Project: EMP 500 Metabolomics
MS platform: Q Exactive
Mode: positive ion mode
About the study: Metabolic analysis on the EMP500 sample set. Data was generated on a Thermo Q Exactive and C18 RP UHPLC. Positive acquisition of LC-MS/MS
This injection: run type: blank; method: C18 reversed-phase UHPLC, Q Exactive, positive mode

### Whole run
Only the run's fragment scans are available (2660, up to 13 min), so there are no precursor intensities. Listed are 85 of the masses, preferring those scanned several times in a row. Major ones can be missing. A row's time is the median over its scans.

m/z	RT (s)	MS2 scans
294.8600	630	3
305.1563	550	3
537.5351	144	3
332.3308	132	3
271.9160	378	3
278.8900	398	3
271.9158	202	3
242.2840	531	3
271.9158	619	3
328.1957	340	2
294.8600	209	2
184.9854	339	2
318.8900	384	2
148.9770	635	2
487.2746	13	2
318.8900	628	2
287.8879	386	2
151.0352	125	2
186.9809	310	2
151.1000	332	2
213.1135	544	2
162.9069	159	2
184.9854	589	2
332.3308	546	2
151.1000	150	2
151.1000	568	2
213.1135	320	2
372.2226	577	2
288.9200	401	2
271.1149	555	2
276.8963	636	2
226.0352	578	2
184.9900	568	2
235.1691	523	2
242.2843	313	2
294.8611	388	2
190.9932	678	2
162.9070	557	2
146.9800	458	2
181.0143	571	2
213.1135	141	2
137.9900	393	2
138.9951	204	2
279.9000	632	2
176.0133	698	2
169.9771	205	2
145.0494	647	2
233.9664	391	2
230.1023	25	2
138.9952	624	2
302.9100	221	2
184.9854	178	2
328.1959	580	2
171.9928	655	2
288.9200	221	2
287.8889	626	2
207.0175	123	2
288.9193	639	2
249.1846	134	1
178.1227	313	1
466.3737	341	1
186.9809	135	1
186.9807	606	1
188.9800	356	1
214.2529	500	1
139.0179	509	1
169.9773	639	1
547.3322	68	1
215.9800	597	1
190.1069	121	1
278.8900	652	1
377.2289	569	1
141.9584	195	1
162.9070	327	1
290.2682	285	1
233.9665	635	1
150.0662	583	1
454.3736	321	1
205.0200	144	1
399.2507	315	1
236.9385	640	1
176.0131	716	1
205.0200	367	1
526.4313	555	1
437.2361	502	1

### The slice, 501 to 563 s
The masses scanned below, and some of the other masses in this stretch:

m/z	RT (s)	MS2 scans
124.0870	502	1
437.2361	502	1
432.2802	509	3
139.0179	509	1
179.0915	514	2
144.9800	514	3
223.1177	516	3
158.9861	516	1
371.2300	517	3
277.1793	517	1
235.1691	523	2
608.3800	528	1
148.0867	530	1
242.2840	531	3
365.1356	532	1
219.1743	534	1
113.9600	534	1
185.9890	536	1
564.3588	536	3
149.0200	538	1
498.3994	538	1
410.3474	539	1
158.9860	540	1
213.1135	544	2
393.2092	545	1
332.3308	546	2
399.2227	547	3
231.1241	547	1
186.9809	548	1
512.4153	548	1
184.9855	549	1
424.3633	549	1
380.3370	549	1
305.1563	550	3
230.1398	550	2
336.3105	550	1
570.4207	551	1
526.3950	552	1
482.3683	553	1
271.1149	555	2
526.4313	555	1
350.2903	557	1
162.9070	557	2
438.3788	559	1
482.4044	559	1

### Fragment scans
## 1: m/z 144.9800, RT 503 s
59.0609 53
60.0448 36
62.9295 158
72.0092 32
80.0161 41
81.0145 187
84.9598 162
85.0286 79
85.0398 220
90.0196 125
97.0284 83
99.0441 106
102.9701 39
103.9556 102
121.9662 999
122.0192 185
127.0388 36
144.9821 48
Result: Precursor loses C2H4O2 to 84.9598.

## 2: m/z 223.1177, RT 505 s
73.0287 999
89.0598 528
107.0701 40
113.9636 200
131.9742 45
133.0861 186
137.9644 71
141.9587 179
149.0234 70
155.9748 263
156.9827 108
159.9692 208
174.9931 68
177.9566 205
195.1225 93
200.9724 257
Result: [M+H]+ of C9H18O6, probably 2-[2-[2-(2-hydroxyethoxy)ethoxy]ethoxy]ethyl formate, O=COCCOCCOCCOCCO. Estimated probability 0.77. Likely class: Carboxylic acids and derivatives.
Structure candidates for C9H18O6 [M+H]+, most likely first: 77% 2-[2-[2-(2-hydroxyethoxy)ethoxy]ethoxy]ethyl formate, O=COCCOCCOCCOCCO; 23% something else
Annotated peaks: 73.0287 = C3H5O2+; 89.0598 = C4H9O2+ (piece *CCOCCO); 107.0701 = C4H11O3+; 195.1225 = C8H19O5+ loss of CO

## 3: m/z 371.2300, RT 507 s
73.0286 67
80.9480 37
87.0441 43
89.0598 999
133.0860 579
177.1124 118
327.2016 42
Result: Tentatively Octaethylene glycol, OCCOCCOCCOCCOCCOCCOCCOCCO (C16H34O9, [M+H]+). Estimated probability 0.66.
Structure candidates for C16H34O9 [M+H]+, most likely first: 66% Octaethylene glycol, OCCOCCOCCOCCOCCOCCOCCOCCO; 34% something else
Annotated peaks: 73.0286 = C3H5O2+; 87.0441 = C4H7O2+; 89.0598 = C4H9O2+; 177.1124 = C8H17O4+; 327.2016 = C14H31O8+ loss of C2H4O

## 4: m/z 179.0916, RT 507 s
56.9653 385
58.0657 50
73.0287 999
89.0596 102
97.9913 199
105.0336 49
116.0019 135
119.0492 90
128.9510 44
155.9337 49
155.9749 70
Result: Ion formula probably C7H15O5+. Estimated probability 0.63.
Structure candidates for C7H14O5 [M+H]+, most likely first: 22% 2-[2-(2-hydroxyethoxy)ethoxy]ethyl formate, O=COCCOCCOCCO; 78% something else
Annotated peaks: 73.0287 = C3H5O2+; 89.0596 = C4H9O2+ loss of C3H6O3

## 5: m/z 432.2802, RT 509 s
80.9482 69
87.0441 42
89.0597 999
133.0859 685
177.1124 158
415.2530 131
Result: [M+NH4]+ of C18H38O10, probably Nonaethylene glycol, OCCOCCOCCOCCOCCOCCOCCOCCOCCO. Estimated probability 0.88. Likely class: Organooxygen compounds.
Structure candidates for C18H38O10 [M+NH4]+, most likely first: 88% Nonaethylene glycol, OCCOCCOCCOCCOCCOCCOCCOCCOCCO; 12% something else
Annotated peaks: 87.0441 = C4H7O2+; 89.0597 = C4H9O2+ (piece *CCOCCO); 177.1124 = C8H17O4+ (piece *CCOCCOCCOCCO); 415.2530 = C18H39O10+ loss of NH3

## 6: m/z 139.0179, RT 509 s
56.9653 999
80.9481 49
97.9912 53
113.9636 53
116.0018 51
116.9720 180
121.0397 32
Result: Likely inorganic or metal-containing ion. Estimated probability 0.80.

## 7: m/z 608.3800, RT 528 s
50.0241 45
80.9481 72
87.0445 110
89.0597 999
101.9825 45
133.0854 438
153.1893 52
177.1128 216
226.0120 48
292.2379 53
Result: [M+NH4]+ of C26H54O14; probably HO-PEG13-OH, OCCOCCOCCOCCOCCOCCOCCOCCOCCOCCOCCOCCOCCO or a near isomer. Estimated probability 0.84. Likely class: Organooxygen compounds.
Structure candidates for C26H54O14 [M+NH4]+, most likely first: 39% HO-PEG13-OH, OCCOCCOCCOCCOCCOCCOCCOCCOCCOCCOCCOCCOCCO; 61% something else
Annotated peaks: 87.0445 = C4H7O2+; 89.0597 = C4H9O2+; 177.1128 = C8H17O4+

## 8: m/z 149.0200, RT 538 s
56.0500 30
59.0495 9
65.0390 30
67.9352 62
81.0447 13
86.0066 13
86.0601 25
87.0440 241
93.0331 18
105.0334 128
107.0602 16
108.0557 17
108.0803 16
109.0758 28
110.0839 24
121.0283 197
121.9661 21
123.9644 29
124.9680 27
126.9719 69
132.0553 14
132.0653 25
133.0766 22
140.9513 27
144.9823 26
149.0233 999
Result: Small ions: 65.0390 C5H5+.

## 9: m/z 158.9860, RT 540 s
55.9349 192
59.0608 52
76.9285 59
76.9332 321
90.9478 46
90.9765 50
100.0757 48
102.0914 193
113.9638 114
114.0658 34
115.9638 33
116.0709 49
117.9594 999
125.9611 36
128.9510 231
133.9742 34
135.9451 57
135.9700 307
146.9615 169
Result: Likely inorganic or metal-containing ion. Estimated probability 0.80.

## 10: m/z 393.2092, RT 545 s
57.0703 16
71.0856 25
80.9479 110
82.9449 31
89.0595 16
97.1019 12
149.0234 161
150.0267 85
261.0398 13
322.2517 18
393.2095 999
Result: Ion formula probably C16H34NaO9+. Another ion of the same compound would help confirm this.

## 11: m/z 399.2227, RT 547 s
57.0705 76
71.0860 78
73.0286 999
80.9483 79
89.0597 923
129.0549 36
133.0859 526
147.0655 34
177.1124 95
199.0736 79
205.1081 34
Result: Ion C17H35O10+, likely [M+H]+ of C17H34O10; structure open. Estimated probability 0.92.
Structure candidates for C17H34O10 [M+H]+, most likely first: 17% O=COCCOCCOCCOCCOCCOCCOCCOCCO (in silico); 15% O=C(O)CCOCCOCCOCCOCCOCCOCCOCCO; 68% something else
Annotated peaks: 57.0705 = C4H9+; 71.0860 = C5H11+; 73.0286 = C3H5O2+; 89.0597 = C4H9O2+; 177.1124 = C8H17O4+

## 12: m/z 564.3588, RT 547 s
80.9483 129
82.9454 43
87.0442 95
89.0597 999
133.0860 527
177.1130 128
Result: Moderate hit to dodecaethylene glycol, OCCOCCOCCOCCOCCOCCOCCOCCOCCOCCOCCOCCO; C24H50O13 as [M+NH4]+. The formula is firmer than the structure. Belongs to Organooxygen compounds.
Annotated peaks: 87.0442 = C4H7O2+; 89.0597 = C4H9O2+; 177.1130 = C8H17O4+

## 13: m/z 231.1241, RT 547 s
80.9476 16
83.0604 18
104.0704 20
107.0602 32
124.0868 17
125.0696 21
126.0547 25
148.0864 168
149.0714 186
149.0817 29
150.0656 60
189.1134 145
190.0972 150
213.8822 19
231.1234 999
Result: Ion formula C12H15N4O+; adduct and structure open. Estimated probability 1.00.
Annotated peaks: 83.0604 = C4H7N2+; 107.0602 = C6H7N2+; 124.0868 = C6H10N3+; 148.0864 = C8H10N3+ loss of C4H5NO; 149.0714 = C8H9N2O+ loss of C4H6N2; 149.0817 = C7H9N4+ loss of C5H6O; 150.0656 = C7H8N3O+ loss of C5H7N; 189.1134 = C10H13N4+ loss of C2H2O; 190.0972 = C10H12N3O+ loss of C2H3N; 231.1234 = C12H15N4O+ (precursor)

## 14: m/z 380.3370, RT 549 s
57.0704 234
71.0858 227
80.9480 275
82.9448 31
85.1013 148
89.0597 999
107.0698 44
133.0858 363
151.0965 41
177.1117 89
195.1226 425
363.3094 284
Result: [M+NH4]+ of C20H42O5: 3,6,9,12-Tetraoxatetracosan-1-ol, CCCCCCCCCCCCOCCOCCOCCOCCO, or an isomer much like it. Estimated probability 0.96.
Structure candidates for C20H42O5 [M+NH4]+, most likely first: 39% 3,6,9,12-Tetraoxatetracosan-1-ol, CCCCCCCCCCCCOCCOCCOCCOCCO; 5% 2-[2-[2-[2-(5-methylundecoxy)ethoxy]ethoxy]ethoxy]ethanol, CCCCCCC(C)CCCCOCCOCCOCCOCCO; 56% something else
Annotated peaks: 57.0704 = C4H9+; 71.0858 = C5H11+; 85.1013 = C6H13+; 107.0698 = C4H11O3+; 151.0965 = C6H15O4+; 195.1226 = C8H19O5+; 363.3094 = C20H43O5+ loss of NH3

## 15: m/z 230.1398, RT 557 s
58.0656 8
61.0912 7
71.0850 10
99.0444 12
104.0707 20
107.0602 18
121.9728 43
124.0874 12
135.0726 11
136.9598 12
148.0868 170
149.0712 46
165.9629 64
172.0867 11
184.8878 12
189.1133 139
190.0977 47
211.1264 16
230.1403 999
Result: Ion formula C12H16N5+; adduct and structure open. Estimated probability 0.94.
Annotated peaks: 58.0656 = C3H8N+; 71.0850 = C5H11+; 107.0602 = C6H7N2+; 124.0874 = C6H10N3+; 148.0868 = C8H10N3+ loss of C4H6N2; 172.0867 = C10H10N3+ loss of C2H6N2; 189.1133 = C10H13N4+ loss of C2H3N; 230.1403 = C12H16N5+ (precursor)

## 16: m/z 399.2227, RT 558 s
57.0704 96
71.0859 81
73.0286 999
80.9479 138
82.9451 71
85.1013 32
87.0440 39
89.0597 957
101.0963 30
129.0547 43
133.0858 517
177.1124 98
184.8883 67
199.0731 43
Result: Ion C17H35O10+, likely [M+H]+ of C17H34O10; structure open. Estimated probability 0.92.
Structure candidates for C17H34O10 [M+H]+, most likely first: 17% O=COCCOCCOCCOCCOCCOCCOCCOCCO (in silico); 15% O=C(O)CCOCCOCCOCCOCCOCCOCCOCCO; 68% something else
Annotated peaks: 57.0704 = C4H9+; 71.0859 = C5H11+; 73.0286 = C3H5O2+; 89.0597 = C4H9O2+; 129.0547 = C6H9O3+; 177.1124 = C8H17O4+

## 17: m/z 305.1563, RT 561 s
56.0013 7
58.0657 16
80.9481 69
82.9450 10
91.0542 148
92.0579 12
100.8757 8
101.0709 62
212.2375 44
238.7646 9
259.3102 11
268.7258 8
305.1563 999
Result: Ion formula C12H26NaO7+; adduct and structure open. Another ion of the same compound would help confirm this.

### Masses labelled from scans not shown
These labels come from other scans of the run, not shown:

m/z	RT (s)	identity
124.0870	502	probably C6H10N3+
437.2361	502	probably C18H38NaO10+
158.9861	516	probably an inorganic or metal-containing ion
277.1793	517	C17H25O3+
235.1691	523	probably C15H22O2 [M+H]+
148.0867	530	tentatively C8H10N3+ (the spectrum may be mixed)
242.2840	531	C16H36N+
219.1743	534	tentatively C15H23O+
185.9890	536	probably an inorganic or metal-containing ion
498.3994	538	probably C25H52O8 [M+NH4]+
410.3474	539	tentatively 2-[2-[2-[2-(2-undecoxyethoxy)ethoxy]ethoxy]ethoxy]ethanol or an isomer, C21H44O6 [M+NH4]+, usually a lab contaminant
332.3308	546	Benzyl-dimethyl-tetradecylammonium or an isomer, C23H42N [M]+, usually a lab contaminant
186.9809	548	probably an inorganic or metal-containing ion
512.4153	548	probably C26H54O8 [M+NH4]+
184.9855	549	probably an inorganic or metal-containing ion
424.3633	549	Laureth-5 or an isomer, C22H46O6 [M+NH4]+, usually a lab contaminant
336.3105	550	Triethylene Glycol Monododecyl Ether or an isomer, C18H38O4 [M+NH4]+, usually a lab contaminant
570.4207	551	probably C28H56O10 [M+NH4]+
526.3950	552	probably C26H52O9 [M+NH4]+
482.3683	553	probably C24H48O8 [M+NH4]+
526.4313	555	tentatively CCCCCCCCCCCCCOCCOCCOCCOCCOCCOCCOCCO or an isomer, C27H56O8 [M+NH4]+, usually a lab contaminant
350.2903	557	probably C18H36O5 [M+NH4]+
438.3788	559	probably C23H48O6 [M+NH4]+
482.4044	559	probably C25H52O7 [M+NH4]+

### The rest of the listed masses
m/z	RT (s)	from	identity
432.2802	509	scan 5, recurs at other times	likely Nonaethylene glycol, C18H38O10 [M+NH4]+, usually a lab contaminant (perhaps background, or a peak's tail)
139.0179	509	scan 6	probably an inorganic or metal-containing ion
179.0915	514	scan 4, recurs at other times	tentatively C7H15O5+ (perhaps background, or a peak's tail)
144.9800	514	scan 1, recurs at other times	unlabelled (perhaps background, or a peak's tail)
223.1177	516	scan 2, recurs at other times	likely 2-[2-[2-(2-hydroxyethoxy)ethoxy]ethoxy]ethyl formate, C9H18O6 [M+H]+, usually a lab contaminant (perhaps background, or a peak's tail)
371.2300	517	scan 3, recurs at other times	tentatively Octaethylene glycol, C16H34O9 [M+H]+, usually a lab contaminant (perhaps background, or a peak's tail)
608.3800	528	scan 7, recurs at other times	likely HO-PEG13-OH or an isomer, C26H54O14 [M+NH4]+, usually a lab contaminant (perhaps background, or a peak's tail)
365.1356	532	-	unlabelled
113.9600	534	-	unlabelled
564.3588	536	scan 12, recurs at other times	tentatively dodecaethylene glycol or an isomer, C24H50O13 [M+NH4]+, usually a lab contaminant (perhaps background, or a peak's tail)
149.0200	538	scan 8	unlabelled
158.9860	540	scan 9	probably an inorganic or metal-containing ion
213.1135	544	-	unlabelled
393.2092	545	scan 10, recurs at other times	tentatively C16H34NaO9+ (perhaps background, or a peak's tail)
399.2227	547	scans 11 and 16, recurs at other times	probably C17H34O10 [M+H]+ (perhaps background, or a peak's tail)
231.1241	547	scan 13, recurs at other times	C12H15N4O+ (perhaps background, or a peak's tail)
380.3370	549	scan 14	3,6,9,12-Tetraoxatetracosan-1-ol or an isomer, C20H42O5 [M+NH4]+, usually a lab contaminant
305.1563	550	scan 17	probably C12H26NaO7+
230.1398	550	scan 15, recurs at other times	C12H16N5+ (perhaps background, or a peak's tail)
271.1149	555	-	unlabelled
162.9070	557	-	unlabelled